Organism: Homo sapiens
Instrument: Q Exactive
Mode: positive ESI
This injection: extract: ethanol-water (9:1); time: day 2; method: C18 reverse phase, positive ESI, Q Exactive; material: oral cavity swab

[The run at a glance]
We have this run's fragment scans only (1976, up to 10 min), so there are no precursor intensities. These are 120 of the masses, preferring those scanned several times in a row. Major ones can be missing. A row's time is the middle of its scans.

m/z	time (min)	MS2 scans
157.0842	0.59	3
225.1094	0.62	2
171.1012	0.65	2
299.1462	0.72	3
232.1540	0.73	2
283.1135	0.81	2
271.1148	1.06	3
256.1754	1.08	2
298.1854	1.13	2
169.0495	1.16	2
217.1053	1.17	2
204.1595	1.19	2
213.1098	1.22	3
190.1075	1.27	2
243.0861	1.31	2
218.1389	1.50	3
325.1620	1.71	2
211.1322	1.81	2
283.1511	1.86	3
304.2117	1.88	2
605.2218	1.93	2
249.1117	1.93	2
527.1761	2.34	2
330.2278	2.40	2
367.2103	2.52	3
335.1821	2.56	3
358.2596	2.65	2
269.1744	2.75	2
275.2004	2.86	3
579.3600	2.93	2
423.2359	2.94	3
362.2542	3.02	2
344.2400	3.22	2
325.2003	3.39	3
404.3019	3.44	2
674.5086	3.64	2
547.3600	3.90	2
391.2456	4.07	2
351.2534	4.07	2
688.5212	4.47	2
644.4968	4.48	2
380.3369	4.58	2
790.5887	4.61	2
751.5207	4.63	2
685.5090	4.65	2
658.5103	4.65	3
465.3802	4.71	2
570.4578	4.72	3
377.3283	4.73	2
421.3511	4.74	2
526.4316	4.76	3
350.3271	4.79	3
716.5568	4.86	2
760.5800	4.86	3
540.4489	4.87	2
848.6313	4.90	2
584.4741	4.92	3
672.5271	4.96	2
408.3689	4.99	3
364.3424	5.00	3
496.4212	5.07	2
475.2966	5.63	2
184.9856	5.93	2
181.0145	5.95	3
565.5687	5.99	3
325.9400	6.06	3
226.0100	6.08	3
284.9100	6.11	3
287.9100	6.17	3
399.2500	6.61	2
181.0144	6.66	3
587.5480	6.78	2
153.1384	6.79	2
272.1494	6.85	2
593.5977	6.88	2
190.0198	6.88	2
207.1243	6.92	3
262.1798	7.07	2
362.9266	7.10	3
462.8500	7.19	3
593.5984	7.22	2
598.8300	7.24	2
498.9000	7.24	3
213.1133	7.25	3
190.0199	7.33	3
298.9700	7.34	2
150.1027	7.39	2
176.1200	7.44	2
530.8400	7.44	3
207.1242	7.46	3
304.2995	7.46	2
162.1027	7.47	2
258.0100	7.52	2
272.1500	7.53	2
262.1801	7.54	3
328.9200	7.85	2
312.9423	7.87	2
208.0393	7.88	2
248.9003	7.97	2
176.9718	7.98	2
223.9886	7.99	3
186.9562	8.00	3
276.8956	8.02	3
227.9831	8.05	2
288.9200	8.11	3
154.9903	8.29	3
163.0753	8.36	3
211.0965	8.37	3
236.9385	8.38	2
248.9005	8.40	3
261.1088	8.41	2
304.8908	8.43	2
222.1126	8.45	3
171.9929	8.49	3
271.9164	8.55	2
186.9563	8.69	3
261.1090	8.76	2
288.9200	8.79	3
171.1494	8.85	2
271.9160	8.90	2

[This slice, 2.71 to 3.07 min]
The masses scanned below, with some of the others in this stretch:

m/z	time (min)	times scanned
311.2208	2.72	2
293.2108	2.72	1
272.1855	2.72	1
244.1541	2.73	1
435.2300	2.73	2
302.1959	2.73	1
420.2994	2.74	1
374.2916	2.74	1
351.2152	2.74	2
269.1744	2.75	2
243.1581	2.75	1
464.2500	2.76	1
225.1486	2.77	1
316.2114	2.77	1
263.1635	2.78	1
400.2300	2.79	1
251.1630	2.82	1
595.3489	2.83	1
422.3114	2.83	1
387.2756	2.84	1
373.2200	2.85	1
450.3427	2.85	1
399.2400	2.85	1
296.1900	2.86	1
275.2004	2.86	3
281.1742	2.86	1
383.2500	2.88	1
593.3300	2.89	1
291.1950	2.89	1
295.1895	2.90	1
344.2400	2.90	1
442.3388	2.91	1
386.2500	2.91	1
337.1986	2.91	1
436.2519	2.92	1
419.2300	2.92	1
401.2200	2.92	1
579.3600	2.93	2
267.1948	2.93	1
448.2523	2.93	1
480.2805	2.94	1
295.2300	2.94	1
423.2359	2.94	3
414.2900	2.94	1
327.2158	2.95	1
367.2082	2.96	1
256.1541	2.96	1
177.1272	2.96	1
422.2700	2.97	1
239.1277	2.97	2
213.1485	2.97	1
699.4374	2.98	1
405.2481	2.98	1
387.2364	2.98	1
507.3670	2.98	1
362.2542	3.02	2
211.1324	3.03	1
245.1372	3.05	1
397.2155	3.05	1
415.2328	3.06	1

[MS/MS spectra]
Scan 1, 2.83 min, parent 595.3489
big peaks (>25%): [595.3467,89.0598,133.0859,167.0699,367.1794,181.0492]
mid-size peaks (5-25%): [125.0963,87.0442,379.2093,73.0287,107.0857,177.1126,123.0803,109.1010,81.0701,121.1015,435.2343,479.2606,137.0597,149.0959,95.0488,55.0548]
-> Tentative composition C30H52NaO10+. A better scan would help confirm this. Confidence 0.52.
Peak assignments:
  m/z 55.0548 C4H7+
  m/z 73.0287 C3H5O2+
  m/z 81.0701 C6H9+
  m/z 87.0442 C4H7O2+
  m/z 89.0598 C4H9O2+
  m/z 95.0488 C6H7O+
  m/z 107.0857 C8H11+
  m/z 109.1010 C8H13+
  m/z 121.1015 C9H13+
  m/z 123.0803 C8H11O+
  m/z 125.0963 C8H13O+
  m/z 133.0859 C6H13O3+
  m/z 137.0597 C8H9O2+
  m/z 149.0959 C10H13O+
  m/z 167.0699 C9H11O3+
  m/z 177.1126 C8H17O4+
  m/z 181.0492 C9H9O4+
  m/z 435.2343 C22H36NaO7+
  m/z 479.2606 C24H40NaO8+
  m/z 595.3467 C30H52NaO10+ (precursor)

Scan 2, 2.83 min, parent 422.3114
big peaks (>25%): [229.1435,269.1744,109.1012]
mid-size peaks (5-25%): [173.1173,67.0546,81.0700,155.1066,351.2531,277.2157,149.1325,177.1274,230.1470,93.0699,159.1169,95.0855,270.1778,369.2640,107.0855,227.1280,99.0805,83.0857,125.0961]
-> Likely the lipid MG 18:1;O3 (C21H40O7, [M+NH4]+). Confidence 0.73.
Peak assignments:
  m/z 67.0546 C5H7+
  m/z 81.0700 C6H9+
  m/z 83.0857 C6H11+
  m/z 93.0699 C7H9+
  m/z 95.0855 C7H11+
  m/z 99.0805 C6H11O+
  m/z 107.0855 C8H11+
  m/z 109.1012 C8H13+
  m/z 125.0961 C8H13O+
  m/z 149.1325 C11H17+
  m/z 155.1066 C9H15O2+
  m/z 159.1169 C12H15+
  m/z 173.1173 C9H17O3+
  m/z 177.1274 C12H17O+
  m/z 227.1280 C12H19O4+
  m/z 229.1435 C12H21O4+
  m/z 277.2157 C18H29O2+
  m/z 351.2531 C21H35O4+
  m/z 369.2640 C21H37O5+ loss of 2 H2O + NH3

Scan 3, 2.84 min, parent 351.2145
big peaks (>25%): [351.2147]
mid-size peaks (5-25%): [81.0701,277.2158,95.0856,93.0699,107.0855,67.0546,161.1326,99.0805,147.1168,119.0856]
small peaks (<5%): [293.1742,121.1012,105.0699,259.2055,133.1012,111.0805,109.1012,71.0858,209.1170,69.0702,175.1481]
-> Likely formula C18H32O5 ([M+Na]+, ion C18H32NaO5+). This ion alone may not settle the call. Confidence 0.81.
Peak assignments:
  m/z 67.0546 C5H7+
  m/z 69.0702 C5H9+
  m/z 71.0858 C5H11+
  m/z 81.0701 C6H9+
  m/z 93.0699 C7H9+
  m/z 95.0856 C7H11+
  m/z 99.0805 C6H11O+
  m/z 105.0699 C8H9+
  m/z 107.0855 C8H11+
  m/z 109.1012 C8H13+
  m/z 111.0805 C7H11O+
  m/z 119.0856 C9H11+
  m/z 121.1012 C9H13+
  m/z 133.1012 C10H13+
  m/z 147.1168 C11H15+
  m/z 161.1326 C12H17+
  m/z 175.1481 C13H19+
  m/z 209.1170 C12H17O3+
  m/z 259.2055 C18H27O+
  m/z 277.2158 C18H29O2+
  m/z 351.2147 C18H32NaO5+ (precursor)

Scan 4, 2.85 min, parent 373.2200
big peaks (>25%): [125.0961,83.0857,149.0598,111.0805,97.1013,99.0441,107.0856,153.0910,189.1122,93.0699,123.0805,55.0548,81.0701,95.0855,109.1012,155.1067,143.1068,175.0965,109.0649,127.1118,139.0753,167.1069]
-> Tentative composition C19H33O7+. Confidence 0.88.
Peak assignments:
  m/z 55.0548 C4H7+
  m/z 81.0701 C6H9+
  m/z 83.0857 C6H11+
  m/z 93.0699 C7H9+
  m/z 95.0855 C7H11+
  m/z 97.1013 C7H13+
  m/z 99.0441 C5H7O2+
  m/z 107.0856 C8H11+
  m/z 109.0649 C7H9O+
  m/z 109.1012 C8H13+
  m/z 111.0805 C7H11O+
  m/z 123.0805 C8H11O+
  m/z 125.0961 C8H13O+
  m/z 127.1118 C8H15O+
  m/z 139.0753 C8H11O2+
  m/z 143.1068 C8H15O2+
  m/z 149.0598 C9H9O2+
  m/z 153.0910 C9H13O2+
  m/z 155.1067 C9H15O2+
  m/z 167.1069 C10H15O2+
  m/z 175.0965 C8H15O4+
  m/z 189.1122 C9H17O4+

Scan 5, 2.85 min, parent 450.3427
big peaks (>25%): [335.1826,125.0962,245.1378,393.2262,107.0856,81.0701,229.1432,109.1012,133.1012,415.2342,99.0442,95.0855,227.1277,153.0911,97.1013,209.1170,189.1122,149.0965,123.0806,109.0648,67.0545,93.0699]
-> Fragments with one fitting formula: 149.0965 C10H13O+, 133.1012 C10H13+, 109.1012 C8H13+, 107.0856 C8H11+, 97.1013 C7H13+, 95.0855 C7H11+, 93.0699 C7H9+, 81.0701 C6H9+, 67.0545 C5H7+.

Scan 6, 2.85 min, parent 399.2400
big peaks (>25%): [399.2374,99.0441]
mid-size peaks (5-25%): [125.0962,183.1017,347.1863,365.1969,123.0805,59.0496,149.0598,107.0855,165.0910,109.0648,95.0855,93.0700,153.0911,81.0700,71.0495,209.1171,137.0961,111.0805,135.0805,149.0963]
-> Tentative composition C21H35O7+. A better scan would help confirm this. Confidence 0.67.
Peak assignments:
  m/z 59.0496 C3H7O+
  m/z 71.0495 C4H7O+
  m/z 81.0700 C6H9+
  m/z 93.0700 C7H9+
  m/z 95.0855 C7H11+
  m/z 99.0441 C5H7O2+
  m/z 107.0855 C8H11+
  m/z 109.0648 C7H9O+
  m/z 111.0805 C7H11O+
  m/z 123.0805 C8H11O+
  m/z 125.0962 C8H13O+
  m/z 135.0805 C9H11O+
  m/z 137.0961 C9H13O+
  m/z 149.0598 C9H9O2+
  m/z 149.0963 C10H13O+
  m/z 153.0911 C9H13O2+
  m/z 165.0910 C10H13O2+
  m/z 183.1017 C10H15O3+
  m/z 209.1171 C12H17O3+
  m/z 347.1863 C20H27O5+
  m/z 365.1969 C20H29O6+
  m/z 399.2374 C21H35O7+ (precursor)

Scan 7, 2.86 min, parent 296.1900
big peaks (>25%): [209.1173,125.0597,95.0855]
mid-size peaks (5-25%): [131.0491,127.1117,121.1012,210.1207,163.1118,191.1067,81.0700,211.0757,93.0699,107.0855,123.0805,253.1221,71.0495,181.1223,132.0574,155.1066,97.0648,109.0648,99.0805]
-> Fragments with one fitting formula: 121.1012 C9H13+, 107.0855 C8H11+, 95.0855 C7H11+, 93.0699 C7H9+, 81.0700 C6H9+, 71.0495 C4H7O+.

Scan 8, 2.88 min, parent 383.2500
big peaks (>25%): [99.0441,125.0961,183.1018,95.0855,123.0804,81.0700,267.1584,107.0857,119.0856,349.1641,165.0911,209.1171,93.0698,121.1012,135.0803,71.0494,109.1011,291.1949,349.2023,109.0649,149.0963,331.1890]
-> Fragments with one fitting formula: 121.1012 C9H13+, 119.0856 C9H11+, 109.1011 C8H13+, 107.0857 C8H11+, 95.0855 C7H11+, 93.0698 C7H9+, 81.0700 C6H9+, 71.0494 C4H7O+.

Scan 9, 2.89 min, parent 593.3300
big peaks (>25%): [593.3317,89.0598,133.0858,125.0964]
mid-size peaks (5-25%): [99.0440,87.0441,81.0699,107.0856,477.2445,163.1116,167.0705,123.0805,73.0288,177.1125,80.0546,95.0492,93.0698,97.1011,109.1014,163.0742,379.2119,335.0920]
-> Tentative composition C30H50NaO10+. This ion alone may not settle the call. Confidence 0.77.
Peak assignments:
  m/z 73.0288 C3H5O2+
  m/z 81.0699 C6H9+
  m/z 87.0441 C4H7O2+
  m/z 89.0598 C4H9O2+
  m/z 93.0698 C7H9+
  m/z 95.0492 C6H7O+
  m/z 97.1011 C7H13+
  m/z 99.0440 C5H7O2+
  m/z 107.0856 C8H11+
  m/z 109.1014 C8H13+
  m/z 123.0805 C8H11O+
  m/z 125.0964 C8H13O+
  m/z 133.0858 C6H13O3+
  m/z 163.1116 C11H15O+
  m/z 167.0705 C9H11O3+
  m/z 177.1125 C8H17O4+
  m/z 379.2119 C21H31O6+
  m/z 477.2445 C24H38NaO8+
  m/z 593.3317 C30H50NaO10+ (precursor)

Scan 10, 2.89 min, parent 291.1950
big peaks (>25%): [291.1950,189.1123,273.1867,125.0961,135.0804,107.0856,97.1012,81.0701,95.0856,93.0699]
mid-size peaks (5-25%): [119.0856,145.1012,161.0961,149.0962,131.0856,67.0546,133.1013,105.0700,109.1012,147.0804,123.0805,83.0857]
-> The ion is C18H27O3+. Confidence 1.00.
Peak assignments:
  m/z 67.0546 C5H7+
  m/z 81.0701 C6H9+
  m/z 83.0857 C6H11+
  m/z 93.0699 C7H9+
  m/z 95.0856 C7H11+
  m/z 97.1012 C7H13+
  m/z 105.0700 C8H9+
  m/z 107.0856 C8H11+
  m/z 109.1012 C8H13+
  m/z 119.0856 C9H11+
  m/z 123.0805 C8H11O+
  m/z 125.0961 C8H13O+
  m/z 131.0856 C10H11+
  m/z 133.1013 C10H13+
  m/z 135.0804 C9H11O+
  m/z 145.1012 C11H13+
  m/z 147.0804 C10H11O+
  m/z 149.0962 C10H13O+
  m/z 161.0961 C11H13O+
  m/z 273.1867 C18H25O2+ loss of H2O
  m/z 291.1950 C18H27O3+ (precursor)

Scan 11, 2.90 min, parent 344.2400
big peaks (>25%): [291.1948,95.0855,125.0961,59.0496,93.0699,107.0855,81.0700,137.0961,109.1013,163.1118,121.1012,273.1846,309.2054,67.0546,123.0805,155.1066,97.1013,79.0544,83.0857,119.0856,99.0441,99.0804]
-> Fragments with one fitting formula: 121.1012 C9H13+, 119.0856 C9H11+, 109.1013 C8H13+, 107.0855 C8H11+, 97.1013 C7H13+, 95.0855 C7H11+, 93.0699 C7H9+, 83.0857 C6H11+, 81.0700 C6H9+, 79.0544 C6H7+, 67.0546 C5H7+, 59.0496 C3H7O+.

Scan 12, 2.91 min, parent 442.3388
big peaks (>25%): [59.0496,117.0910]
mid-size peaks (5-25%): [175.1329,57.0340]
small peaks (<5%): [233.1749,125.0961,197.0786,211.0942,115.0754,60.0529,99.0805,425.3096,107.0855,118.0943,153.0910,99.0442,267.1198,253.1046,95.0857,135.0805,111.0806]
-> [M+NH4]+ of C21H44O8, probably PPG (7), CC(O)COC(C)COC(C)COC(C)COC(C)COC(C)COC(C)CO. Confidence 0.83.
Peak assignments:
  m/z 57.0340 C3H5O+
  m/z 59.0496 C3H7O+
  m/z 117.0910 C6H13O2+
  m/z 175.1329 C9H19O3+
  m/z 233.1749 C12H25O4+
Structure candidates for C21H44O8 [M+NH4]+, most likely first:
  83% PPG (7), CC(O)COC(C)COC(C)COC(C)COC(C)COC(C)COC(C)CO
  3% CC(O)COCC(C)OCC(C)OCC(C)OCC(C)OCC(C)OCC(C)O
  14% other

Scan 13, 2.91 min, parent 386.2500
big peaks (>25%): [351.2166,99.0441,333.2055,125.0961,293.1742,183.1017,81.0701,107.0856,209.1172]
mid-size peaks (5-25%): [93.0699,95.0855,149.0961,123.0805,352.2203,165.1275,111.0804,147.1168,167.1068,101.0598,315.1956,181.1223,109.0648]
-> Fragments with one fitting formula: 147.1168 C11H15+, 107.0856 C8H11+, 95.0855 C7H11+, 93.0699 C7H9+, 81.0701 C6H9+.

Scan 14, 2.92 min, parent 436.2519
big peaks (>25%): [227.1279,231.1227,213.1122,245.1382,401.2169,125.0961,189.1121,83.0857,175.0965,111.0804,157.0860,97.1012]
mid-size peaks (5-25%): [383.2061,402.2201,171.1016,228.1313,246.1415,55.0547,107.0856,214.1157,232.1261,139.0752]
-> Tentative composition C20H38NO9+.
Peak assignments:
  m/z 55.0547 C4H7+
  m/z 83.0857 C6H11+
  m/z 97.1012 C7H13+
  m/z 107.0856 C8H11+
  m/z 111.0804 C7H11O+
  m/z 125.0961 C8H13O+
  m/z 139.0752 C8H11O2+
  m/z 157.0860 C8H13O3+
  m/z 171.1016 C9H15O3+
  m/z 175.0965 C8H15O4+
  m/z 189.1121 C9H17O4+
  m/z 213.1122 C11H17O4+
  m/z 227.1279 C12H19O4+
  m/z 231.1227 C11H19O5+
  m/z 245.1382 C12H21O5+
  m/z 383.2061 C20H31O7+ loss of 2 H2O + NH3
  m/z 401.2169 C20H33O8+ loss of H2O + NH3

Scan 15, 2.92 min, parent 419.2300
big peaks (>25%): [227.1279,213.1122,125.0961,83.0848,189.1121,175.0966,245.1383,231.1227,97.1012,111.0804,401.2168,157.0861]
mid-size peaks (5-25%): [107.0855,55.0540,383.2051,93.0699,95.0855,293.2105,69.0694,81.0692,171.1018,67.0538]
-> Tentative composition C20H35O9+.
Peak assignments:
  m/z 55.0540 C4H7+
  m/z 67.0538 C5H7+
  m/z 69.0694 C5H9+
  m/z 81.0692 C6H9+
  m/z 83.0848 C6H11+
  m/z 93.0699 C7H9+
  m/z 95.0855 C7H11+
  m/z 97.1012 C7H13+
  m/z 107.0855 C8H11+
  m/z 111.0804 C7H11O+
  m/z 125.0961 C8H13O+
  m/z 157.0861 C8H13O3+
  m/z 171.1018 C9H15O3+
  m/z 175.0966 C8H15O4+
  m/z 189.1121 C9H17O4+
  m/z 213.1122 C11H17O4+
  m/z 227.1279 C12H19O4+
  m/z 231.1227 C11H19O5+
  m/z 245.1383 C12H21O5+
  m/z 293.2105 C18H29O3+
  m/z 383.2051 C20H31O7+ loss of 2 H2O
  m/z 401.2168 C20H33O8+ loss of H2O

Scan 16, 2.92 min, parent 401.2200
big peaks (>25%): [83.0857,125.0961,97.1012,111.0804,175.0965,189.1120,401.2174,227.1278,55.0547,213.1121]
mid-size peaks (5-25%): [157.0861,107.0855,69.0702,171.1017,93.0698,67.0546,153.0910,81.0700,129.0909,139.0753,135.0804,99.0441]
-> Tentative composition C20H33O8+. Confidence 0.70.
Peak assignments:
  m/z 55.0547 C4H7+
  m/z 67.0546 C5H7+
  m/z 69.0702 C5H9+
  m/z 81.0700 C6H9+
  m/z 83.0857 C6H11+
  m/z 93.0698 C7H9+
  m/z 97.1012 C7H13+
  m/z 99.0441 C5H7O2+
  m/z 107.0855 C8H11+
  m/z 111.0804 C7H11O+
  m/z 125.0961 C8H13O+
  m/z 129.0909 C7H13O2+
  m/z 135.0804 C9H11O+
  m/z 139.0753 C8H11O2+
  m/z 153.0910 C9H13O2+
  m/z 157.0861 C8H13O3+
  m/z 171.1017 C9H15O3+
  m/z 175.0965 C8H15O4+
  m/z 189.1120 C9H17O4+
  m/z 213.1121 C11H17O4+
  m/z 227.1278 C12H19O4+
  m/z 401.2174 C20H33O8+ (precursor)

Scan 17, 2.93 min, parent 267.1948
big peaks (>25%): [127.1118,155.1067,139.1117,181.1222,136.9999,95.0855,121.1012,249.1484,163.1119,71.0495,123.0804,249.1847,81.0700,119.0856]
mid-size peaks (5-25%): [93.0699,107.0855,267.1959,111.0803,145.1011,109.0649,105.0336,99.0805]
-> Likely formula C16H26O3 ([M+H]+, ion C16H27O3+). Confidence 0.78.
Peak assignments:
  m/z 71.0495 C4H7O+
  m/z 81.0700 C6H9+
  m/z 93.0699 C7H9+
  m/z 95.0855 C7H11+
  m/z 99.0805 C6H11O+
  m/z 105.0336 C7H5O+
  m/z 107.0855 C8H11+
  m/z 109.0649 C7H9O+
  m/z 111.0803 C7H11O+
  m/z 119.0856 C9H11+
  m/z 121.1012 C9H13+
  m/z 123.0804 C8H11O+
  m/z 127.1118 C8H15O+
  m/z 139.1117 C9H15O+
  m/z 145.1011 C11H13+
  m/z 155.1067 C9H15O2+
  m/z 163.1119 C11H15O+
  m/z 181.1222 C11H17O2+ loss of C5H10O
  m/z 249.1847 C16H25O2+ loss of H2O
  m/z 267.1959 C16H27O3+ (precursor)

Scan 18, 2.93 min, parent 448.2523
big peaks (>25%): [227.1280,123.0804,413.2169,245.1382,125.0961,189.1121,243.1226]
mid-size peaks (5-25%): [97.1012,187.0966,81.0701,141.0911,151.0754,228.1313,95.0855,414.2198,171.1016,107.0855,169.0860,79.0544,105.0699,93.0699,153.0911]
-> Tentative composition C21H38NO9+.
Peak assignments:
  m/z 79.0544 C6H7+
  m/z 81.0701 C6H9+
  m/z 93.0699 C7H9+
  m/z 95.0855 C7H11+
  m/z 97.1012 C7H13+
  m/z 105.0699 C8H9+
  m/z 107.0855 C8H11+
  m/z 123.0804 C8H11O+
  m/z 125.0961 C8H13O+
  m/z 141.0911 C8H13O2+
  m/z 151.0754 C9H11O2+
  m/z 153.0911 C9H13O2+
  m/z 169.0860 C9H13O3+
  m/z 171.1016 C9H15O3+
  m/z 187.0966 C9H15O4+
  m/z 189.1121 C9H17O4+
  m/z 227.1280 C12H19O4+
  m/z 243.1226 C12H19O5+
  m/z 245.1382 C12H21O5+
  m/z 413.2169 C21H33O8+ loss of H2O + NH3

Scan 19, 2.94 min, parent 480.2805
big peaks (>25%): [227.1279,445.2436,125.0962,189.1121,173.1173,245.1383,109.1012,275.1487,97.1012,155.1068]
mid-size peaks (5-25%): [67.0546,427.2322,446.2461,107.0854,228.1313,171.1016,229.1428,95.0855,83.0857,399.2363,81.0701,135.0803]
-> Tentative composition C22H42NO10+.
Peak assignments:
  m/z 67.0546 C5H7+
  m/z 81.0701 C6H9+
  m/z 83.0857 C6H11+
  m/z 95.0855 C7H11+
  m/z 97.1012 C7H13+
  m/z 107.0854 C8H11+
  m/z 109.1012 C8H13+
  m/z 125.0962 C8H13O+
  m/z 135.0803 C9H11O+
  m/z 155.1068 C9H15O2+
  m/z 171.1016 C9H15O3+
  m/z 173.1173 C9H17O3+
  m/z 189.1121 C9H17O4+
  m/z 227.1279 C12H19O4+
  m/z 229.1428 C12H21O4+
  m/z 245.1383 C12H21O5+
  m/z 275.1487 C13H23O6+
  m/z 399.2363 C21H35O7+
  m/z 427.2322 C22H35O8+ loss of 2 H2O + NH3
  m/z 445.2436 C22H37O9+ loss of H2O + NH3

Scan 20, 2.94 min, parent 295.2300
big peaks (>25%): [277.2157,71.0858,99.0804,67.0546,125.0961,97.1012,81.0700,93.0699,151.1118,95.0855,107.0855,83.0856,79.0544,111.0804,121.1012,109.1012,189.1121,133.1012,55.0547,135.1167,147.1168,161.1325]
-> Fragments with one fitting formula: 95.0855 C7H11+, 93.0699 C7H9+, 83.0856 C6H11+, 81.0700 C6H9+, 79.0544 C6H7+, 71.0858 C5H11+, 67.0546 C5H7+, 55.0547 C4H7+.

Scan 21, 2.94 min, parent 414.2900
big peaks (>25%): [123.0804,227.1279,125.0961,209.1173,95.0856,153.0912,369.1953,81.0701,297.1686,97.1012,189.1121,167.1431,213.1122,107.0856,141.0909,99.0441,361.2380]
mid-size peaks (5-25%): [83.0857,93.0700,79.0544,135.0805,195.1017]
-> Fragments with one fitting formula: 107.0856 C8H11+, 97.1012 C7H13+, 95.0856 C7H11+, 93.0700 C7H9+, 83.0857 C6H11+, 81.0701 C6H9+, 79.0544 C6H7+.

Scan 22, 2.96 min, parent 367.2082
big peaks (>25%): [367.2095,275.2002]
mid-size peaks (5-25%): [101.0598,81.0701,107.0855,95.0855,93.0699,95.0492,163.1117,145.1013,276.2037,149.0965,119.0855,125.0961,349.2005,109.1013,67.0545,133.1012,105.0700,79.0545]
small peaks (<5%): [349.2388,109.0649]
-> Tentative composition C18H32NaO6+. A better scan would help confirm this. Confidence 0.68.
Peak assignments:
  m/z 67.0545 C5H7+
  m/z 79.0545 C6H7+
  m/z 81.0701 C6H9+
  m/z 93.0699 C7H9+
  m/z 95.0492 C6H7O+
  m/z 95.0855 C7H11+
  m/z 101.0598 C5H9O2+
  m/z 105.0700 C8H9+
  m/z 107.0855 C8H11+
  m/z 109.0649 C7H9O+
  m/z 109.1013 C8H13+
  m/z 119.0855 C9H11+
  m/z 125.0961 C8H13O+
  m/z 133.1012 C10H13+
  m/z 145.1013 C11H13+
  m/z 149.0965 C10H13O+
  m/z 163.1117 C11H15O+
  m/z 275.2002 C18H27O2+
  m/z 349.2005 C18H30NaO5+ loss of H2O
  m/z 367.2095 C18H32NaO6+ (precursor)

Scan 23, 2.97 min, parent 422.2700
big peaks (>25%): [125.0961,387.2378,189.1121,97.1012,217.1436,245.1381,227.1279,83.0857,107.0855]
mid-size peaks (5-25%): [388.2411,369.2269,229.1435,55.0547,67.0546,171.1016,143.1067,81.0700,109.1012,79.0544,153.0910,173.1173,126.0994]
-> Fragments with one fitting formula: 109.1012 C8H13+, 107.0855 C8H11+, 97.1012 C7H13+, 83.0857 C6H11+, 81.0700 C6H9+, 79.0544 C6H7+, 67.0546 C5H7+, 55.0547 C4H7+.

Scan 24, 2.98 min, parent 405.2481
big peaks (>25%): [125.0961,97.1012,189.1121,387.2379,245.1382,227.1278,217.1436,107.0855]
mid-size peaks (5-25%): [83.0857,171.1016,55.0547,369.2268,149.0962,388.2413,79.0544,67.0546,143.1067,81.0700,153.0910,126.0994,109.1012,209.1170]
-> Tentative composition C20H37O8+.
Peak assignments:
  m/z 55.0547 C4H7+
  m/z 67.0546 C5H7+
  m/z 79.0544 C6H7+
  m/z 81.0700 C6H9+
  m/z 83.0857 C6H11+
  m/z 97.1012 C7H13+
  m/z 107.0855 C8H11+
  m/z 109.1012 C8H13+
  m/z 125.0961 C8H13O+
  m/z 143.1067 C8H15O2+
  m/z 149.0962 C10H13O+
  m/z 153.0910 C9H13O2+
  m/z 171.1016 C9H15O3+
  m/z 189.1121 C9H17O4+
  m/z 209.1170 C12H17O3+
  m/z 217.1436 C11H21O4+
  m/z 227.1278 C12H19O4+
  m/z 245.1382 C12H21O5+
  m/z 369.2268 C20H33O6+ loss of 2 H2O
  m/z 387.2379 C20H35O7+ loss of H2O

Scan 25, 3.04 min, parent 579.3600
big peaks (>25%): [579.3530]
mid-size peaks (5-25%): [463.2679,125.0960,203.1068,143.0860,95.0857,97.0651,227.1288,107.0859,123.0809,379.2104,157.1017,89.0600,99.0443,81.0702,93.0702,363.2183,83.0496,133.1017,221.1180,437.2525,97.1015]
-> Fragments with one fitting formula: 157.1017 C12H13+, 143.0860 C11H11+, 133.1017 C10H13+, 123.0809 C8H11O+, 107.0859 C8H11+, 97.1015 C7H13+, 97.0651 C6H9O+, 95.0857 C7H11+, 93.0702 C7H9+, 89.0600 C4H9O2+, 83.0496 C5H7O+, 81.0702 C6H9+.

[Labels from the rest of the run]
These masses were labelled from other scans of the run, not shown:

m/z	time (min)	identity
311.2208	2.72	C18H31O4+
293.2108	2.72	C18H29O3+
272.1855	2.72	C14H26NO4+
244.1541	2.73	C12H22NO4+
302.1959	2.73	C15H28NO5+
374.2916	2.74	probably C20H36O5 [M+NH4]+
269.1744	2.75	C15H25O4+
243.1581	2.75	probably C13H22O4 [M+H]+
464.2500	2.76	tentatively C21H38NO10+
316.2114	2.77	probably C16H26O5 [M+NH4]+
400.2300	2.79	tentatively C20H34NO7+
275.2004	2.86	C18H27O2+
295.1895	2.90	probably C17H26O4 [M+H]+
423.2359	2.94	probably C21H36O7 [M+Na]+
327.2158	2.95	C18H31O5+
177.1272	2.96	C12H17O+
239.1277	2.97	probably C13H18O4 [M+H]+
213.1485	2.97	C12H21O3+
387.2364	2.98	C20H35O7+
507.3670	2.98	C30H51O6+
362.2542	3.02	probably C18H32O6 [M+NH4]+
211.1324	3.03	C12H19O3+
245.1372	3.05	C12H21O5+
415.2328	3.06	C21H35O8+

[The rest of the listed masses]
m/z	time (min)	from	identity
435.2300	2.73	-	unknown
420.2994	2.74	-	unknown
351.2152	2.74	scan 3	probably C18H32O5 [M+Na]+
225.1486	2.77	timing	probably [M+H-H2O]+ of the molecule that gives 243.1581 (C13H22O4)
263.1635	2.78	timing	probably [M+H-2H2O]+ of the molecule that gives 316.2114 (C16H26O5)
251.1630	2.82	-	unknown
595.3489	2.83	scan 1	tentatively C30H52NaO10+
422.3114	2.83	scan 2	likely MG 18:1;O3, C21H40O7 [M+NH4]+
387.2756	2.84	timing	probably [M+H-H2O]+ of the molecule that gives 422.3114 (likely MG 18:1;O3)
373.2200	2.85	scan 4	tentatively C19H33O7+
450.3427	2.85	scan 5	unknown
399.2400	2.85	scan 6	tentatively C21H35O7+
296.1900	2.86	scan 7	unknown
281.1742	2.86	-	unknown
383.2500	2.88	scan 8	unknown
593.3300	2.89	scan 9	tentatively C30H50NaO10+
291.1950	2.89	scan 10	C18H27O3+
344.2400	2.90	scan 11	unknown
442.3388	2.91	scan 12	likely PPG (7), C21H44O8 [M+NH4]+, usually a lab contaminant
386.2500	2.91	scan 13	unknown
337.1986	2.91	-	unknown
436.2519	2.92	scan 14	tentatively C20H38NO9+
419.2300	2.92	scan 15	tentatively C20H35O9+
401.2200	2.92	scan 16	tentatively C20H33O8+
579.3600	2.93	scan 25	unknown
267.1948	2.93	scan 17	probably C16H26O3 [M+H]+
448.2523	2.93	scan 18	tentatively C21H38NO9+
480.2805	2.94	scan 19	tentatively C22H42NO10+
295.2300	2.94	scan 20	unknown
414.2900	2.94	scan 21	unknown
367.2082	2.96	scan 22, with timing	probably [M+Na]+ of the molecule that gives 362.2542 (C18H32O6)
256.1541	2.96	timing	probably [M+NH4]+ of the molecule that gives 239.1277 (C13H18O4)
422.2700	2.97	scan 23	unknown
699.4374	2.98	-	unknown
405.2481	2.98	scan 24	tentatively C20H37O8+
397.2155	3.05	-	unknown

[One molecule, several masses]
- At 2.75 min, 2 masses probably come from one molecule, C13H22O4: 243.1581 [M+H]+ and 225.1486 [M+H-H2O]+.
- At 2.77 min, 2 masses probably come from one molecule, C16H26O5: 316.2114 [M+NH4]+ and 263.1635 [M+H-2H2O]+.
- At 2.83 min, 2 masses probably come from one molecule, likely MG 18:1;O3 (C21H40O7): 422.3114 [M+NH4]+ and 387.2756 [M+H-H2O]+.
- At 2.97 min, 2 masses probably come from one molecule, C13H18O4: 239.1277 [M+H]+ and 256.1541 [M+NH4]+.
- At 3.02 min, 2 masses probably come from one molecule, C18H32O6: 362.2542 [M+NH4]+ and 367.2082 [M+Na]+.